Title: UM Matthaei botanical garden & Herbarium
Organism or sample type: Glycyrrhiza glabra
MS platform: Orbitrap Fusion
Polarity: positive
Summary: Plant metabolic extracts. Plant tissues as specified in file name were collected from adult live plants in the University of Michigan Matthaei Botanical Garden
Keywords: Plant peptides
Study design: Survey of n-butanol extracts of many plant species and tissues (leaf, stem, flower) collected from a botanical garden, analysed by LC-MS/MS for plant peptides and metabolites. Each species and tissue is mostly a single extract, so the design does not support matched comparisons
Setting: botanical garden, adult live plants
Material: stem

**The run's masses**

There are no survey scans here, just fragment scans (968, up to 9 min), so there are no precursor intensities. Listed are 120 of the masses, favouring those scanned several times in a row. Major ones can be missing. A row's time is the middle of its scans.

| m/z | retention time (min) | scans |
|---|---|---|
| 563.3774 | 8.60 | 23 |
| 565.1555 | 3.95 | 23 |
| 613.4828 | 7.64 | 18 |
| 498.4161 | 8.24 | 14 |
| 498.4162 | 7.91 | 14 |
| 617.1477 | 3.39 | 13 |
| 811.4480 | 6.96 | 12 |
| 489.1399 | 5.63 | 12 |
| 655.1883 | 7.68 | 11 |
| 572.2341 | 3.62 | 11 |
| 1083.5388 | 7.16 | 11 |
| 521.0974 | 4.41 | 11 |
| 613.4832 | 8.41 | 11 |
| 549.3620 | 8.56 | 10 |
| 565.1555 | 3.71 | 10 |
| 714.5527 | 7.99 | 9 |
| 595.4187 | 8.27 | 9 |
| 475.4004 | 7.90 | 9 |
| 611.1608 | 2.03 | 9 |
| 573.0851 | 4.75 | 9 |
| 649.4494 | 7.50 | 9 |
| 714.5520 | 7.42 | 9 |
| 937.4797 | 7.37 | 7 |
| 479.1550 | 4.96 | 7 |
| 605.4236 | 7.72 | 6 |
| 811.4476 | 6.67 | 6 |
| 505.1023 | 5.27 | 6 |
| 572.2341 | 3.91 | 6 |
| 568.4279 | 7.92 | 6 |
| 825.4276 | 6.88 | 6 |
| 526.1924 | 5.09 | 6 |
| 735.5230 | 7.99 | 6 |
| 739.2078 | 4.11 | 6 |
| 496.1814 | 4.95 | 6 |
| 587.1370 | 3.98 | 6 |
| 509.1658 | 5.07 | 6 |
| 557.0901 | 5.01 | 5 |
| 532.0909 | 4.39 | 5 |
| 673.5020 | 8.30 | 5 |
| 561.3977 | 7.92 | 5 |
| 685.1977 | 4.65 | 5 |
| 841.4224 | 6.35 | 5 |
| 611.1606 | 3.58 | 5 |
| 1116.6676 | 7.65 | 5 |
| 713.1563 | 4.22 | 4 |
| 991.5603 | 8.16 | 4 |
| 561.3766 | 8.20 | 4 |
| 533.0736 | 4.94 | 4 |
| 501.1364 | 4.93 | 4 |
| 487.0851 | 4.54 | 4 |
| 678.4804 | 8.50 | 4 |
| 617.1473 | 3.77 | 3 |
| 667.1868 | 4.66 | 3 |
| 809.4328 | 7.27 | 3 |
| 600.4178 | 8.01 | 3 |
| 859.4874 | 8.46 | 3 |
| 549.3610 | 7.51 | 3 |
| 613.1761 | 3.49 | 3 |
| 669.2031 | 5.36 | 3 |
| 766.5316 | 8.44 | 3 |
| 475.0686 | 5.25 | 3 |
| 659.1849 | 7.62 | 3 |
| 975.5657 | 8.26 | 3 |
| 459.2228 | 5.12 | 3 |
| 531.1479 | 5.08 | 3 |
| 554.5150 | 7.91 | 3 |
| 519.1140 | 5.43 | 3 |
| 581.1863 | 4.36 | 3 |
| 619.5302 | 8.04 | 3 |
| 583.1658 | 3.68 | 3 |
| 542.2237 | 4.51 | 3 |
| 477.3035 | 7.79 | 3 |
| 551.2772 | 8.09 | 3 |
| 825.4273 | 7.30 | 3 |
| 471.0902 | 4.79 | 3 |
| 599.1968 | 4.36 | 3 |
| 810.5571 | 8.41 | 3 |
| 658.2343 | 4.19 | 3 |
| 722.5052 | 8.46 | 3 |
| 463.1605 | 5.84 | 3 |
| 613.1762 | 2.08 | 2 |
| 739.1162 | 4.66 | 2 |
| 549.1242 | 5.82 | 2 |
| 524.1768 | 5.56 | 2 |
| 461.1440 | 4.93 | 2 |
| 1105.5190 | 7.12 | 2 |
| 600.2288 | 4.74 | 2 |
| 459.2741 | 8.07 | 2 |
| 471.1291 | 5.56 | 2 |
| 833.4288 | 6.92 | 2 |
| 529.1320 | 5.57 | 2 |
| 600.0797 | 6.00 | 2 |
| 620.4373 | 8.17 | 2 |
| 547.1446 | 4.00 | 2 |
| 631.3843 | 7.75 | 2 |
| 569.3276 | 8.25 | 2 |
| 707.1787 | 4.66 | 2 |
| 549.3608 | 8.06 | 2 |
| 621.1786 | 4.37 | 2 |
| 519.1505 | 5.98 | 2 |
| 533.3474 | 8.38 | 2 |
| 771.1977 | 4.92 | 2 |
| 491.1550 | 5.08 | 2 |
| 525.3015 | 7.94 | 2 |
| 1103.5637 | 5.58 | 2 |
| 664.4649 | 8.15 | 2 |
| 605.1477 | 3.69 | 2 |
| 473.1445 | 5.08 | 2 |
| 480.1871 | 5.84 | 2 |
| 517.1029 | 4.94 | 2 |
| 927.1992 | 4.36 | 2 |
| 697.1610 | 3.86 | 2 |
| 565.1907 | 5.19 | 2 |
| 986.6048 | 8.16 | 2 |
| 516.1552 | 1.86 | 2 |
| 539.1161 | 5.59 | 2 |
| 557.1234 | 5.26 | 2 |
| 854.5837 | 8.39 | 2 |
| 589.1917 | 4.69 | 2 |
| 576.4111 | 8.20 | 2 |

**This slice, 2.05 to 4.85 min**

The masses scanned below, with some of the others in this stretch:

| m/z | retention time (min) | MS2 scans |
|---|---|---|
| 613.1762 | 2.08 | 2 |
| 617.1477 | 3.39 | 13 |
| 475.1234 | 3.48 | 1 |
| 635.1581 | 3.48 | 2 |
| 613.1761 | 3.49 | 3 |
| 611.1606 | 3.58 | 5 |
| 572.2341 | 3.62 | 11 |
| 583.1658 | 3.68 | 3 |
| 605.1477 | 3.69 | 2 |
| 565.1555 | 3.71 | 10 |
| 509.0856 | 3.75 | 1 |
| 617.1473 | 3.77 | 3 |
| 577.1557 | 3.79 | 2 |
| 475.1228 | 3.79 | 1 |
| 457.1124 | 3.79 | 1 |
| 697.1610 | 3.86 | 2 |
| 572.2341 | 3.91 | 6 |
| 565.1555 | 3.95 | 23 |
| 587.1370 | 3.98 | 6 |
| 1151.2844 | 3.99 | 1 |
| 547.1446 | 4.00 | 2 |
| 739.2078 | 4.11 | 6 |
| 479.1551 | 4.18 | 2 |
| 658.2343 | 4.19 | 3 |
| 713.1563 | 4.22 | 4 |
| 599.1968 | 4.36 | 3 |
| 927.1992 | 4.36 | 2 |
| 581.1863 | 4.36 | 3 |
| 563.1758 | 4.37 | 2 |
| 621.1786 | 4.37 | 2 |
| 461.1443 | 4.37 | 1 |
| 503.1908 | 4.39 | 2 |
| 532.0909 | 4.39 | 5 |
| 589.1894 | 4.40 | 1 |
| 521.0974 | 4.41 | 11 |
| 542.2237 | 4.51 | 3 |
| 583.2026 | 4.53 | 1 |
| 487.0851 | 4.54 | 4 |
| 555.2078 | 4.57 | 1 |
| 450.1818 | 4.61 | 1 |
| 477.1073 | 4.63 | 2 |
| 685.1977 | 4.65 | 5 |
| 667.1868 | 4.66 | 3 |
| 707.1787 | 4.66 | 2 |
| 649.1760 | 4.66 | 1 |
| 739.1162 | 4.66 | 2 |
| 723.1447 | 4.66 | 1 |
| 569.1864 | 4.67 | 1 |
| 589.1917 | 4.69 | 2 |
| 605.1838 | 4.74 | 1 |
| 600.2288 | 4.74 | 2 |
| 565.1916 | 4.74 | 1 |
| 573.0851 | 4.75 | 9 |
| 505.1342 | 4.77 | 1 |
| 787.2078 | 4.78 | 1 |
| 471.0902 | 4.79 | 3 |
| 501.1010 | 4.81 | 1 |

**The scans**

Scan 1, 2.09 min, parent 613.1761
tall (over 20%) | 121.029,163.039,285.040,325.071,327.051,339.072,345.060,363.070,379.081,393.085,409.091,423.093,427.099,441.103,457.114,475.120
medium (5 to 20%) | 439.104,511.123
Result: Tentatively O=C(CC(=O)c1c(O)c(C2OC(CO)C(O)C(O)C2O)c(O)c(C2OC(CO)C(O)C(O)C2O)c1O)c1ccc(O)cc1 or a related isomer (C27H32O16, [M+H]+). (p = 0.52).
Peak formulas, by exact mass:
- 121.029: C7H5O2+
- 163.039: C9H7O3+
- 285.040: C15H9O6+
- 325.071: C18H13O6+
- 327.051: C17H11O7+
- 339.072: C15H15O9+
- 345.060: C17H13O8+
- 363.070: C17H15O9+
- 423.093: C19H19O11+
- 441.103: C19H21O12+
- 511.123: C26H23O11+
Possible structures for C27H32O16 [M+H]+ (probability):
- 24% O=C(CC(=O)c1c(O)c(C2OC(CO)C(O)C(O)C2O)c(O)c(C2OC(CO)C(O)C(O)C2O)c1O)c1ccc(O)cc1
- 14% O=C1CC(O)(c2ccc(O)cc2)Oc2c1c(O)c(C1OC(CO)C(O)C(O)C1O)c(O)c2C1OC(CO)C(O)C(O)C1O
- 62% none of these

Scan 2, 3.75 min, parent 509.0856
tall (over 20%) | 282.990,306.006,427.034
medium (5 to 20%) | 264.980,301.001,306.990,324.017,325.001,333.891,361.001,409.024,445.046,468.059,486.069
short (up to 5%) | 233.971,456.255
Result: Neutral losses: C8H13NO5 to 306.006. Candidate ion formulas, none certain: C21H21N2O11S+ 0.63. The first would be C21H20N2O11S as [M+H]+. Assuming C21H21N2O11S+: fragment formulas: 468.059 C19H18NO11S+, 427.034 C17H15O11S+, 409.024 C17H13O10S+, 361.001 C16H9O8S+, 325.001 C13H9O8S+, 324.017 C13H10NO7S+, 306.990 C13H7O7S+, 306.006 C13H8NO6S+, 301.001 C11H9O8S+, 282.990 C11H7O7S+, 233.971 C6H4NO7S+.

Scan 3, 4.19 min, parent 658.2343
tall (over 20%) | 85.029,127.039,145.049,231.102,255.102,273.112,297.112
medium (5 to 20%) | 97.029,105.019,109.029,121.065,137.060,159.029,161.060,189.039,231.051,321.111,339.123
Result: Ion C29H40NO16+, likely [M+NH4]+ of C29H36O16; structure open. (p = 0.98). Class: Stilbenes.
Peak formulas, by exact mass:
- 85.029: C4H5O2+
- 97.029: C5H5O2+
- 105.019: C3H5O4+
- 109.029: C6H5O2+
- 121.065: C8H9O+
- 127.039: C6H7O3+
- 137.060: C8H9O2+
- 145.049: C6H9O4+
- 159.029: C6H7O5+
- 161.060: C10H9O2+
- 189.039: C7H9O6+
- 231.051: C9H11O7+
- 231.102: C14H15O3+
- 255.102: C16H15O3+
- 273.112: C16H17O4+
- 297.112: C18H17O4+
- 321.111: C20H17O4+
- 339.123: C20H19O5+

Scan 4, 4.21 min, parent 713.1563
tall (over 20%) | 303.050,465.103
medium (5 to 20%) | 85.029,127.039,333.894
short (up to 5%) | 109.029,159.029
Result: Ion C30H33O20+, likely [M+H]+ of C30H32O20; structure open. (p = 0.98).
Peak formulas, by exact mass:
- 85.029: C4H5O2+
- 109.029: C6H5O2+
- 127.039: C6H7O3+
- 159.029: C6H7O5+
- 303.050: C15H11O7+
- 465.103: C21H21O12+
Possible structures for C30H32O20 [M+H]+ (probability):
- 13% O=C(O)CC(=O)OCC1OC(Oc2c(-c3ccc(OC4OC(CO)C(O)C(O)C4O)c(O)c3)oc3cc(O)cc(O)c3c2=O)C(O)C(O)C1O
- 11% O=C(O)CC(=O)OCC1OC(OCC2OC(Oc3c(-c4ccc(O)c(O)c4)oc4cc(O)cc(O)c4c3=O)C(O)C(O)C2O)C(O)C(O)C1O (in silico)
- 3% O=C(O)CC(=O)OCC1OC(Oc2c(-c3ccc(O)c(OC4OC(CO)C(O)C(O)C4O)c3)oc3cc(O)cc(O)c3c2=O)C(O)C(O)C1O (in silico)
- 73% none of these

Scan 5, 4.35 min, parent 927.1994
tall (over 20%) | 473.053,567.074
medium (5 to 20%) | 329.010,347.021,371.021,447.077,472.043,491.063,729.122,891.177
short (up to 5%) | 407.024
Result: Ion formula probably C37H44NaO26+. This ion alone may not settle the call. (p = 0.72).
Peak formulas, by exact mass:
- 567.074: C25H20NaO14+

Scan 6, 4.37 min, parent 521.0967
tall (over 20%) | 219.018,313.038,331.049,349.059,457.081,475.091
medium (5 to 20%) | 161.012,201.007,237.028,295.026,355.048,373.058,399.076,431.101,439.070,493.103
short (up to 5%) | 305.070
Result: Neutral losses: CH2O2 to 475.091, CH2O2 + H2O to 457.081.

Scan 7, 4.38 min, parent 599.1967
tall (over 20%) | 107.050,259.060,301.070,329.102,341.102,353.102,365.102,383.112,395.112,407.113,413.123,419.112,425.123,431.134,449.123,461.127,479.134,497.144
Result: [M+H]+ of C27H34O15, probably Phloretin + C-Hex, C-Hex, O=C(CCc1ccc(O)cc1)c1c(O)c(C2OC(CO)C(O)C(O)C2O)c(O)c(C2OC(CO)C(O)C(O)C2O)c1O. (p = 0.75). Class: Linear 1,3-diarylpropanoids.
Peak formulas, by exact mass:
- 107.050: C7H7O+ hydroxybenzyl
- 259.060: C14H11O5+
- 301.070: C16H13O6+
- 329.102: C18H17O6+
- 341.102: C19H17O6+
- 419.112: C24H19O7+
- 431.134: C22H23O9+
- 449.123: C25H21O8+
- 479.134: C26H23O9+
- 497.144: C26H25O10+
Possible structures for C27H34O15 [M+H]+ (probability):
- 75% Phloretin + C-Hex, C-Hex, O=C(CCc1ccc(O)cc1)c1c(O)c(C2OC(CO)C(O)C(O)C2O)c(O)c(C2OC(CO)C(O)C(O)C2O)c1O
- 4% O=C(CCc1cc(C2OC(CO)C(O)C(O)C2O)c(O)c(C2OC(CO)C(O)C(O)C2O)c1)c1c(O)cc(O)cc1O
- 21% none of these

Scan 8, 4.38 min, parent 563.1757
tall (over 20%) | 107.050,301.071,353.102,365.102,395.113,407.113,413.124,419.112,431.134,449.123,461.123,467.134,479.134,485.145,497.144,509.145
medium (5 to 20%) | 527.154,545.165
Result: Comes out with scan 7, and the two masses fit one molecule, C27H34O15, as [M+H]+ there and [M+H-2H2O]+ here. So this ion is probably C27H31O13+.
Peak formulas, by exact mass:
- 107.050: C7H7O+
- 301.071: C16H13O6+
- 353.102: C20H17O6+
- 365.102: C21H17O6+
- 395.113: C22H19O7+
- 413.124: C22H21O8+
- 419.112: C24H19O7+
- 431.134: C22H23O9+
- 449.123: C25H21O8+
- 461.123: C26H21O8+
- 467.134: C25H23O9+
- 479.134: C26H23O9+
- 485.145: C25H25O10+ (loss of C2H6O3)
- 497.144: C26H25O10+
- 509.145: C27H25O10+ (loss of 3 H2O)
- 527.154: C27H27O11+ (loss of 2 H2O)
- 545.165: C27H29O12+ (loss of H2O)

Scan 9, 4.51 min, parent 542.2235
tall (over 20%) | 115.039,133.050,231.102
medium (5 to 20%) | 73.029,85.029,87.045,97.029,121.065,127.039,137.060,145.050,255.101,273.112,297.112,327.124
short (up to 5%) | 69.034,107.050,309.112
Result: Ion C25H36NO12+, likely [M+NH4]+ of C25H32O12; structure open. (p = 1.00).
Peak formulas, by exact mass:
- 69.034: C4H5O+
- 73.029: C3H5O2+
- 85.029: C4H5O2+
- 87.045: C4H7O2+
- 97.029: C5H5O2+
- 107.050: C7H7O+
- 115.039: C5H7O3+
- 121.065: C8H9O+
- 127.039: C6H7O3+
- 133.050: C5H9O4+
- 137.060: C8H9O2+
- 145.050: C6H9O4+
- 231.102: C14H15O3+
- 255.101: C16H15O3+
- 273.112: C16H17O4+
- 297.112: C18H17O4+

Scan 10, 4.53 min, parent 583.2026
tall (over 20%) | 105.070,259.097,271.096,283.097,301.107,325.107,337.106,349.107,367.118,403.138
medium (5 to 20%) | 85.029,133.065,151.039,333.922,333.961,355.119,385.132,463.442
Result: Tentatively O=C(CCc1ccccc1)c1c(OC2OC(CO)C(O)C(O)C2O)cc(O)c(C2OC(CO)C(O)C(O)C2O)c1O or a related isomer (C27H34O14, [M+H]+). (p = 0.52).
Peak formulas, by exact mass:
- 85.029: C4H5O2+
- 105.070: C8H9+
- 133.065: C9H9O+
- 151.039: C8H7O3+
- 259.097: C15H15O4+
- 271.096: C16H15O4+
- 283.097: C17H15O4+
- 301.107: C17H17O5+
- 325.107: C19H17O5+
- 355.119: C20H19O6+
- 403.138: C21H23O8+
Possible structures for C27H34O14 [M+H]+ (probability):
- 15% O=C(CCc1ccccc1)c1c(OC2OC(CO)C(O)C(O)C2O)cc(O)c(C2OC(CO)C(O)C(O)C2O)c1O
- 4% O=C(CCc1ccccc1)c1c(O)cc(OC2OC(CO)C(O)C(O)C2O)c(C2OC(CO)C(O)C(O)C2O)c1O (in silico)
- 81% none of these

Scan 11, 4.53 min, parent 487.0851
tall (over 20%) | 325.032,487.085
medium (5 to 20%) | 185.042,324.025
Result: Tentatively Hyperoside, O=c1c(OC2OC(CO)C(O)C(O)C2O)c(-c2ccc(O)c(O)c2)oc2cc(O)cc(O)c12 or a related isomer (C21H20O12, [M+Na]+). (p = 0.65).
Peak formulas, by exact mass:
- 185.042: C6H10NaO5+
- 324.025: C15H9NaO7+•
- 325.032: C15H10NaO7+
- 487.085: C21H20NaO12+ precursor

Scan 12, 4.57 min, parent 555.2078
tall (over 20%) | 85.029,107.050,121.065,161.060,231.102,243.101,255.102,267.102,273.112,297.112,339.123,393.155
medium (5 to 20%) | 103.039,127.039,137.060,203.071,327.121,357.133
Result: Ion C26H35O13+, likely [M+H]+ of C26H34O13; structure open. (p = 0.99).
Peak formulas, by exact mass:
- 85.029: C4H5O2+
- 103.039: C4H7O3+
- 107.050: C7H7O+
- 121.065: C8H9O+
- 127.039: C6H7O3+
- 137.060: C8H9O2+
- 161.060: C10H9O2+
- 203.071: C12H11O3+
- 231.102: C14H15O3+
- 243.101: C15H15O3+
- 255.102: C16H15O3+
- 267.102: C17H15O3+
- 273.112: C16H17O4+
- 297.112: C18H17O4+
- 327.121: C19H19O5+
- 357.133: C20H21O6+
- 393.155: C20H25O8+

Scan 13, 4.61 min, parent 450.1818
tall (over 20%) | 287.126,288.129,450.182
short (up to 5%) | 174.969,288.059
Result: Ion formula probably C21H30NaO9+. The selected precursor is its M+1 isotope peak.

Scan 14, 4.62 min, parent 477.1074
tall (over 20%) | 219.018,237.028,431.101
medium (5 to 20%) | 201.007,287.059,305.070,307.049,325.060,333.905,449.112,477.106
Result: Neutral losses: CO to 449.112, CH2O2 to 431.101. Candidate ion formulas, none certain: C20H21N4O8S+ 0.25.

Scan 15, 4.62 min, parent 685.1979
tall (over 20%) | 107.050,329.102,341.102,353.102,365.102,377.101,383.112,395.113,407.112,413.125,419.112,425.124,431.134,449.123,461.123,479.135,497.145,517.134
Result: Ion C30H37O18+, likely [M+H]+ of C30H36O18; structure open. A better scan would help confirm this. (p = 0.73).
Peak formulas, by exact mass:
- 107.050: C7H7O+
- 329.102: C18H17O6+
- 341.102: C19H17O6+
- 353.102: C20H17O6+
- 365.102: C21H17O6+
- 383.112: C21H19O7+
- 395.113: C22H19O7+
- 413.125: C22H21O8+
- 425.124: C23H21O8+
- 431.134: C22H23O9+
- 517.134: C25H25O12+

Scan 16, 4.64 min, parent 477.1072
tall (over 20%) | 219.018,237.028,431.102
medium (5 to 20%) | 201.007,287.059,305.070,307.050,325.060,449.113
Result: Neutral losses: CO to 449.113, CH2O2 to 431.102. Candidate ion formulas, none certain: C20H21N4O8S+ 0.16.

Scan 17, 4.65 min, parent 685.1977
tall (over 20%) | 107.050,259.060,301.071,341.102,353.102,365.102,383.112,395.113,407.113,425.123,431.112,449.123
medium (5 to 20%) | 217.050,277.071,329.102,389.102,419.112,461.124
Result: Ion C30H37O18+, likely [M+H]+ of C30H36O18; structure open. (p = 0.78).
Peak formulas, by exact mass:
- 107.050: C7H7O+
- 217.050: C12H9O4+
- 259.060: C14H11O5+
- 277.071: C14H13O6+
- 301.071: C16H13O6+
- 329.102: C18H17O6+
- 341.102: C19H17O6+
- 353.102: C20H17O6+
- 365.102: C21H17O6+
- 383.112: C21H19O7+
- 395.113: C22H19O7+
- 425.123: C23H21O8+
Possible structures for C30H36O18 [M+H]+ (probability):
- 11% O=C(O)CC(=O)OCC1OC(c2c(O)c(C(=O)CCc3ccc(O)cc3)c(O)c(C3OC(CO)C(O)C(O)C3O)c2O)C(O)C(O)C1O (in silico)
- 89% none of these

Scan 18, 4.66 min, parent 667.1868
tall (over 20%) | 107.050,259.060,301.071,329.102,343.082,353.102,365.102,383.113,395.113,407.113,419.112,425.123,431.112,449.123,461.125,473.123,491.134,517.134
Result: Appears at about the same time as scan 15, and the two masses fit one molecule, C30H36O18, as [M+H]+ there and [M+H-H2O]+ here. So this ion is probably C30H35O17+.
Peak formulas, by exact mass:
- 107.050: C7H7O+
- 259.060: C14H11O5+
- 301.071: C16H13O6+
- 329.102: C18H17O6+
- 343.082: C18H15O7+
- 353.102: C20H17O6+
- 365.102: C21H17O6+
- 383.113: C21H19O7+
- 395.113: C22H19O7+
- 407.113: C23H19O7+
- 425.123: C23H21O8+
- 473.123: C27H21O8+
- 491.134: C27H23O9+
- 517.134: C25H25O12+

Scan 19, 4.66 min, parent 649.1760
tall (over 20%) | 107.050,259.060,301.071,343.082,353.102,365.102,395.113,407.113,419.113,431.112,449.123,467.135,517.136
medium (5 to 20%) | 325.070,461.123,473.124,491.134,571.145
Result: Appears at about the same time as scan 15, and together they fit one molecule, C30H36O18, as [M+H]+ there and [M+H-2H2O]+ here. The ion is then C30H33O16+.
Peak formulas, by exact mass:
- 107.050: C7H7O+
- 259.060: C14H11O5+
- 301.071: C16H13O6+
- 325.070: C18H13O6+
- 343.082: C18H15O7+
- 353.102: C20H17O6+
- 365.102: C21H17O6+
- 395.113: C22H19O7+
- 407.113: C23H19O7+
- 419.113: C24H19O7+
- 449.123: C25H21O8+
- 467.135: C25H23O9+
- 473.124: C27H21O8+
- 491.134: C27H23O9+
- 517.136: C25H25O12+
- 571.145: C28H27O13+ (loss of C2H6O3)

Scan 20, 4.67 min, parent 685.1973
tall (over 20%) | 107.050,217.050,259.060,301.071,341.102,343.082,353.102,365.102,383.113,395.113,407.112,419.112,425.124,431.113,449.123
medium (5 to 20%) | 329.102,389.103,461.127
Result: Ion C30H37O18+, likely [M+H]+ of C30H36O18; structure open. (p = 0.78).
Peak formulas, by exact mass:
- 107.050: C7H7O+
- 217.050: C12H9O4+
- 259.060: C14H11O5+
- 301.071: C16H13O6+
- 329.102: C18H17O6+
- 341.102: C19H17O6+
- 343.082: C18H15O7+
- 353.102: C20H17O6+
- 365.102: C21H17O6+
- 383.113: C21H19O7+
- 395.113: C22H19O7+
- 425.124: C23H21O8+
- 461.127: C19H25O13+
Possible structures for C30H36O18 [M+H]+ (probability):
- 11% O=C(O)CC(=O)OCC1OC(c2c(O)c(C(=O)CCc3ccc(O)cc3)c(O)c(C3OC(CO)C(O)C(O)C3O)c2O)C(O)C(O)C1O (in silico)
- 89% none of these

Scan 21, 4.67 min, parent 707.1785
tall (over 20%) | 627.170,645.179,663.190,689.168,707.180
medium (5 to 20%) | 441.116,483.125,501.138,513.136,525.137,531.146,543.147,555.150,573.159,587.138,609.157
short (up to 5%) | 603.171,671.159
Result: Comes out with scan 15, and the two masses fit one molecule, C30H36O18, as [M+H]+ there and [M+Na]+ here. That would make the ion C30H36NaO18+.
Peak formulas, by exact mass:
- 441.116: C21H22NaO9+
- 483.125: C23H24NaO10+
- 513.136: C24H26NaO11+
- 525.137: C25H26NaO11+
- 531.146: C24H28NaO12+
- 543.147: C25H28NaO12+
- 627.170: C29H32NaO14+ (loss of CH4O4)
- 645.179: C29H34NaO15+ (loss of CH2O3)
- 663.190: C29H36NaO16+ (loss of CO2)
- 689.168: C30H34NaO17+ (loss of H2O)
- 707.180: C30H36NaO18+ precursor

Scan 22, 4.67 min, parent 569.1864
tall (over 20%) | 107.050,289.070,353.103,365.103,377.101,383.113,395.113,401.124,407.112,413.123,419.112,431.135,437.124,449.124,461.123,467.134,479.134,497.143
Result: Ion C26H33O14+, likely [M+H]+ of C26H32O14; structure open. (p = 0.98).
Peak formulas, by exact mass:
- 107.050: C7H7O+
- 289.070: C15H13O6+
- 401.124: C21H21O8+
- 407.112: C23H19O7+
- 419.112: C24H19O7+
- 431.135: C22H23O9+
- 437.124: C24H21O8+
- 449.124: C25H21O8+
- 467.134: C25H23O9+
- 479.134: C26H23O9+
- 497.143: C26H25O10+

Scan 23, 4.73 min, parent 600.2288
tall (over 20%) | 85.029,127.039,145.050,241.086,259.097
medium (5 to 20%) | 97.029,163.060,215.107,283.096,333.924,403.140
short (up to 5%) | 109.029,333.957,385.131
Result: Ion C27H38NO14+, likely [M+NH4]+ of C27H34O14; structure open. (p = 0.97).
Peak formulas, by exact mass:
- 85.029: C4H5O2+
- 97.029: C5H5O2+
- 109.029: C6H5O2+
- 127.039: C6H7O3+
- 145.050: C6H9O4+
- 163.060: C6H11O5+
- 215.107: C14H15O2+
- 241.086: C15H13O3+
- 259.097: C15H15O4+
- 283.096: C17H15O4+
- 403.140: C21H23O8+

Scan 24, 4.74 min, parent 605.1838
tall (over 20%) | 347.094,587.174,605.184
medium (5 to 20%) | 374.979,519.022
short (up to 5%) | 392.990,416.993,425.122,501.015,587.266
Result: Appears at about the same time as scan 23, and the two masses fit one molecule, C27H34O14, as [M+NH4]+ there and [M+Na]+ here. So this ion is probably C27H34NaO14+.
Peak formulas, by exact mass:
- 347.094: C12H20NaO10+
- 374.979: C10H8NaO14+
- 425.122: C21H22NaO8+
- 587.174: C27H32NaO13+ (loss of H2O)
- 605.184: C27H34NaO14+ precursor

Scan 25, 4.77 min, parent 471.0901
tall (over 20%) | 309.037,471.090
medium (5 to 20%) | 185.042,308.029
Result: Likely Kaempferol-3-O-glucoside, O=c1c(OC2OC(CO)C(O)C(O)C2O)c(-c2ccc(O)cc2)oc2cc(O)cc(O)c12 or a close isomer (C21H20O11, [M+Na]+). (p = 0.82).
Peak formulas, by exact mass:
- 185.042: C6H10NaO5+
- 308.029: C15H9NaO6+•
- 309.037: C15H10NaO6+
- 471.090: C21H20NaO11+ precursor

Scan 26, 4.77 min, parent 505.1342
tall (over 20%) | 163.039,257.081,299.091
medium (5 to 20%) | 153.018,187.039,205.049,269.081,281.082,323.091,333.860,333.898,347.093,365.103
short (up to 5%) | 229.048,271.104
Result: Ion C24H25O12+, likely [M+H]+ of C24H24O12; structure open. (p = 0.89).
Peak formulas, by exact mass:
- 153.018: C7H5O4+
- 163.039: C9H7O3+
- 187.039: C11H7O3+
- 205.049: C11H9O4+
- 257.081: C15H13O4+
- 269.081: C16H13O4+
- 281.082: C17H13O4+
- 299.091: C17H15O5+
- 323.091: C19H15O5+
- 347.093: C21H15O5+
- 365.103: C21H17O6+

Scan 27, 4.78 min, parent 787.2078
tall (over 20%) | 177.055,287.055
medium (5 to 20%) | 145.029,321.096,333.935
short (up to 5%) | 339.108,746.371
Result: Ion C37H39O19+, likely [M+H]+ of C37H38O19; structure open. (p = 0.96).
Peak formulas, by exact mass:
- 145.029: C9H5O2+
- 177.055: C10H9O3+
- 287.055: C15H11O6+
- 321.096: C16H17O7+
- 339.108: C16H19O8+
Possible structures for C37H38O19 [M+H]+ (probability):
- 9% COc1cc(C=CC(=O)OCC2OC(OC3C(Oc4c(-c5ccc(O)cc5)oc5cc(O)cc(O)c5c4=O)OC(CO)C(O)C3O)C(O)C(O)C2O)ccc1O
- 5% COc1cc(C=CC(=O)OCC2OC(Oc3c(-c4ccc(O)cc4)oc4cc(OC5OC(CO)C(O)C(O)C5O)cc(O)c4c3=O)C(O)C(O)C2O)ccc1O
- 5% COc1cc(C=CC(=O)OC2C(Oc3cc(O)c4c(=O)c(OC5OC(CO)C(O)C(O)C5O)c(-c5ccc(O)cc5)oc4c3)OC(CO)C(O)C2O)ccc1O
- 4% Allivictoside F, COc1cc(C=CC(=O)OC2C(Oc3c(-c4ccc(O)cc4)oc4cc(OC5OC(CO)C(O)C(O)C5O)cc(O)c4c3=O)OC(CO)C(O)C2O)ccc1O
- 77% none of these

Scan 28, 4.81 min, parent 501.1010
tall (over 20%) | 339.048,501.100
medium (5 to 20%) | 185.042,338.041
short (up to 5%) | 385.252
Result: Tentatively Isorhamnetin-3-O-glucoside, COc1cc(-c2oc3cc(O)cc(O)c3c(=O)c2OC2OC(CO)C(O)C(O)C2O)ccc1O or a related isomer (C22H22O12, [M+Na]+). (p = 0.65). Class: Flavonoids.
Peak formulas, by exact mass:
- 185.042: C6H10NaO5+
- 338.041: C16H11NaO7+•
- 339.048: C16H12NaO7+
- 501.100: C22H22NaO12+ precursor

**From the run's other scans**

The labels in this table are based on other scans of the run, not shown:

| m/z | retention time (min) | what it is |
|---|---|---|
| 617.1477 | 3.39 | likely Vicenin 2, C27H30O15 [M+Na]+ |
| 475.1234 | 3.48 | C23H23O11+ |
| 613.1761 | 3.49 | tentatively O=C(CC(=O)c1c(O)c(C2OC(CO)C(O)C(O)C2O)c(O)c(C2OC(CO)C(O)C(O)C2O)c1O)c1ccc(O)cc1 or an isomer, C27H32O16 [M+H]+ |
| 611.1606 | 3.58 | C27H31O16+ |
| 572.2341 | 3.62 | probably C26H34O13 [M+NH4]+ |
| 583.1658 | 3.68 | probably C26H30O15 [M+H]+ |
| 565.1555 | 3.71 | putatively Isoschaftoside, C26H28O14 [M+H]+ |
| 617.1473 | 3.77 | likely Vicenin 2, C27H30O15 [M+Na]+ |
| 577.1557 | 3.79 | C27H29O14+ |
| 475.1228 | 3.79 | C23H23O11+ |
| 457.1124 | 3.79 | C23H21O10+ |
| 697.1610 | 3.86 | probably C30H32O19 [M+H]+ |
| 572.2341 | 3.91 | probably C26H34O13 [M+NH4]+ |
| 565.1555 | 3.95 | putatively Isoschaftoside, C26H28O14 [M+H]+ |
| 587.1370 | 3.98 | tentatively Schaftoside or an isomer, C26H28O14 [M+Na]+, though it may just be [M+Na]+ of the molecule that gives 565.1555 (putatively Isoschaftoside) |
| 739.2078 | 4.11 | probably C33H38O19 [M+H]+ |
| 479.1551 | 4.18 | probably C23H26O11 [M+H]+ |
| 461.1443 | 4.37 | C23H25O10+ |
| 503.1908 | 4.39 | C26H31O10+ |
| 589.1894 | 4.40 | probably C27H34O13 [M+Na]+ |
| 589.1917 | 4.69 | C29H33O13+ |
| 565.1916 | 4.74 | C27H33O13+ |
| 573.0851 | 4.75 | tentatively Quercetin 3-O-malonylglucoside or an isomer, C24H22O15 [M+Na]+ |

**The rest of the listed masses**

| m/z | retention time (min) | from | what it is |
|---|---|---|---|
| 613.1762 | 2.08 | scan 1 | tentatively O=C(CC(=O)c1c(O)c(C2OC(CO)C(O)C(O)C2O)c(O)c(C2OC(CO)C(O)C(O)C2O)c1O)c1ccc(O)cc1 or an isomer, C27H32O16 [M+H]+ |
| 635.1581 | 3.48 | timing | probably [M+Na]+ of the molecule that gives 613.1761 (C27H32O16) |
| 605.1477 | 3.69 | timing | probably [M+Na]+ of the molecule that gives 583.1658 (C26H30O15) |
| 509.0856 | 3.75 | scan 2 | not assigned |
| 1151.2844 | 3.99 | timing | probably [2M+Na]+ of the molecule that gives 565.1555 (putatively Isoschaftoside) |
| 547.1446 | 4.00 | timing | probably [M+H-H2O]+ of the molecule that gives 565.1555 (putatively Isoschaftoside) |
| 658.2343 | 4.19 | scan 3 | probably C29H36O16 [M+NH4]+ |
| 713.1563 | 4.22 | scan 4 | probably C30H32O20 [M+H]+ |
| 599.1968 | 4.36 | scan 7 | likely Phloretin + C-Hex, C-Hex, C27H34O15 [M+H]+ |
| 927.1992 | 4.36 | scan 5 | tentatively C37H44NaO26+ |
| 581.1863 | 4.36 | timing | probably [M+H-H2O]+ of the molecule that gives 599.1968 (likely Phloretin + C-Hex, C-Hex) |
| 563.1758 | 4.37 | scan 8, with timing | probably [M+H-2H2O]+ of the molecule that gives 599.1968 (likely Phloretin + C-Hex, C-Hex) |
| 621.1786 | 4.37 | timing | probably [M+Na]+ of the molecule that gives 599.1968 (likely Phloretin + C-Hex, C-Hex) |
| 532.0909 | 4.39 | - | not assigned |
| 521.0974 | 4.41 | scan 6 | not assigned |
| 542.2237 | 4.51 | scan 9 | probably C25H32O12 [M+NH4]+ |
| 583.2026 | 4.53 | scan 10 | tentatively O=C(CCc1ccccc1)c1c(OC2OC(CO)C(O)C(O)C2O)cc(O)c(C2OC(CO)C(O)C(O)C2O)c1O or an isomer, C27H34O14 [M+H]+ |
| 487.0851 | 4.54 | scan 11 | tentatively Hyperoside or an isomer, C21H20O12 [M+Na]+ |
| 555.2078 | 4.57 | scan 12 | probably C26H34O13 [M+H]+ |
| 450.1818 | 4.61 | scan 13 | perhaps an isotope peak of C21H30NaO9+ |
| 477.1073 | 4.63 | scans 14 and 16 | not assigned |
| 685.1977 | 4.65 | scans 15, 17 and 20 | probably C30H36O18 [M+H]+ |
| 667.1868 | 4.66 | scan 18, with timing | probably [M+H-H2O]+ of the molecule that gives 685.1977 (C30H36O18) |
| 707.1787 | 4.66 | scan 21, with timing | probably [M+Na]+ of the molecule that gives 685.1977 (C30H36O18) |
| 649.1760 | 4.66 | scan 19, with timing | probably [M+H-2H2O]+ of the molecule that gives 685.1977 (C30H36O18) |
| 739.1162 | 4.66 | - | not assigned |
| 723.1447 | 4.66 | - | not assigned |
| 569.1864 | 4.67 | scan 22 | probably C26H32O14 [M+H]+ |
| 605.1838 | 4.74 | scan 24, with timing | probably [M+Na]+ of the molecule that gives 600.2288 (C27H34O14) |
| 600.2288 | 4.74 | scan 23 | probably C27H34O14 [M+NH4]+ |
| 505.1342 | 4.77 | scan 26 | probably C24H24O12 [M+H]+ |
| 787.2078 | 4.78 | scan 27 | probably C37H38O19 [M+H]+ |
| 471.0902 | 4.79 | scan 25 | likely Kaempferol-3-O-glucoside or an isomer, C21H20O11 [M+Na]+ |
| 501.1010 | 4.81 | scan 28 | tentatively Isorhamnetin-3-O-glucoside or an isomer, C22H22O12 [M+Na]+ |

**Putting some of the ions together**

- At 3.49 min, 2 masses probably come from one molecule, tentatively O=C(CC(=O)c1c(O)c(C2OC(CO)C(O)C(O)C2O)c(O)c(C2OC(CO)C(O)C(O)C2O)c1O)c1ccc(O)cc1 or an isomer (C27H32O16): 613.1761 [M+H]+ and 635.1581 [M+Na]+.
- At 3.68 min, 2 masses probably come from one molecule, C26H30O15: 583.1658 [M+H]+ and 605.1477 [M+Na]+.
- At 3.95 min, 3 masses probably come from one molecule, putatively Isoschaftoside (C26H28O14): 565.1555 [M+H]+, 547.1446 [M+H-H2O]+ and 1151.2844 [2M+Na]+.
- At 4.36 min, 4 masses probably come from one molecule, likely Phloretin + C-Hex, C-Hex (C27H34O15): 599.1968 [M+H]+, 621.1786 [M+Na]+, 581.1863 [M+H-H2O]+ and 563.1758 [M+H-2H2O]+.
- At 4.65 min, 4 masses probably come from one molecule, C30H36O18: 685.1977 [M+H]+, 707.1787 [M+Na]+, 667.1868 [M+H-H2O]+ and 649.1760 [M+H-2H2O]+.
- At 4.74 min, 2 masses probably come from one molecule, C27H34O14: 600.2288 [M+NH4]+ and 605.1838 [M+Na]+.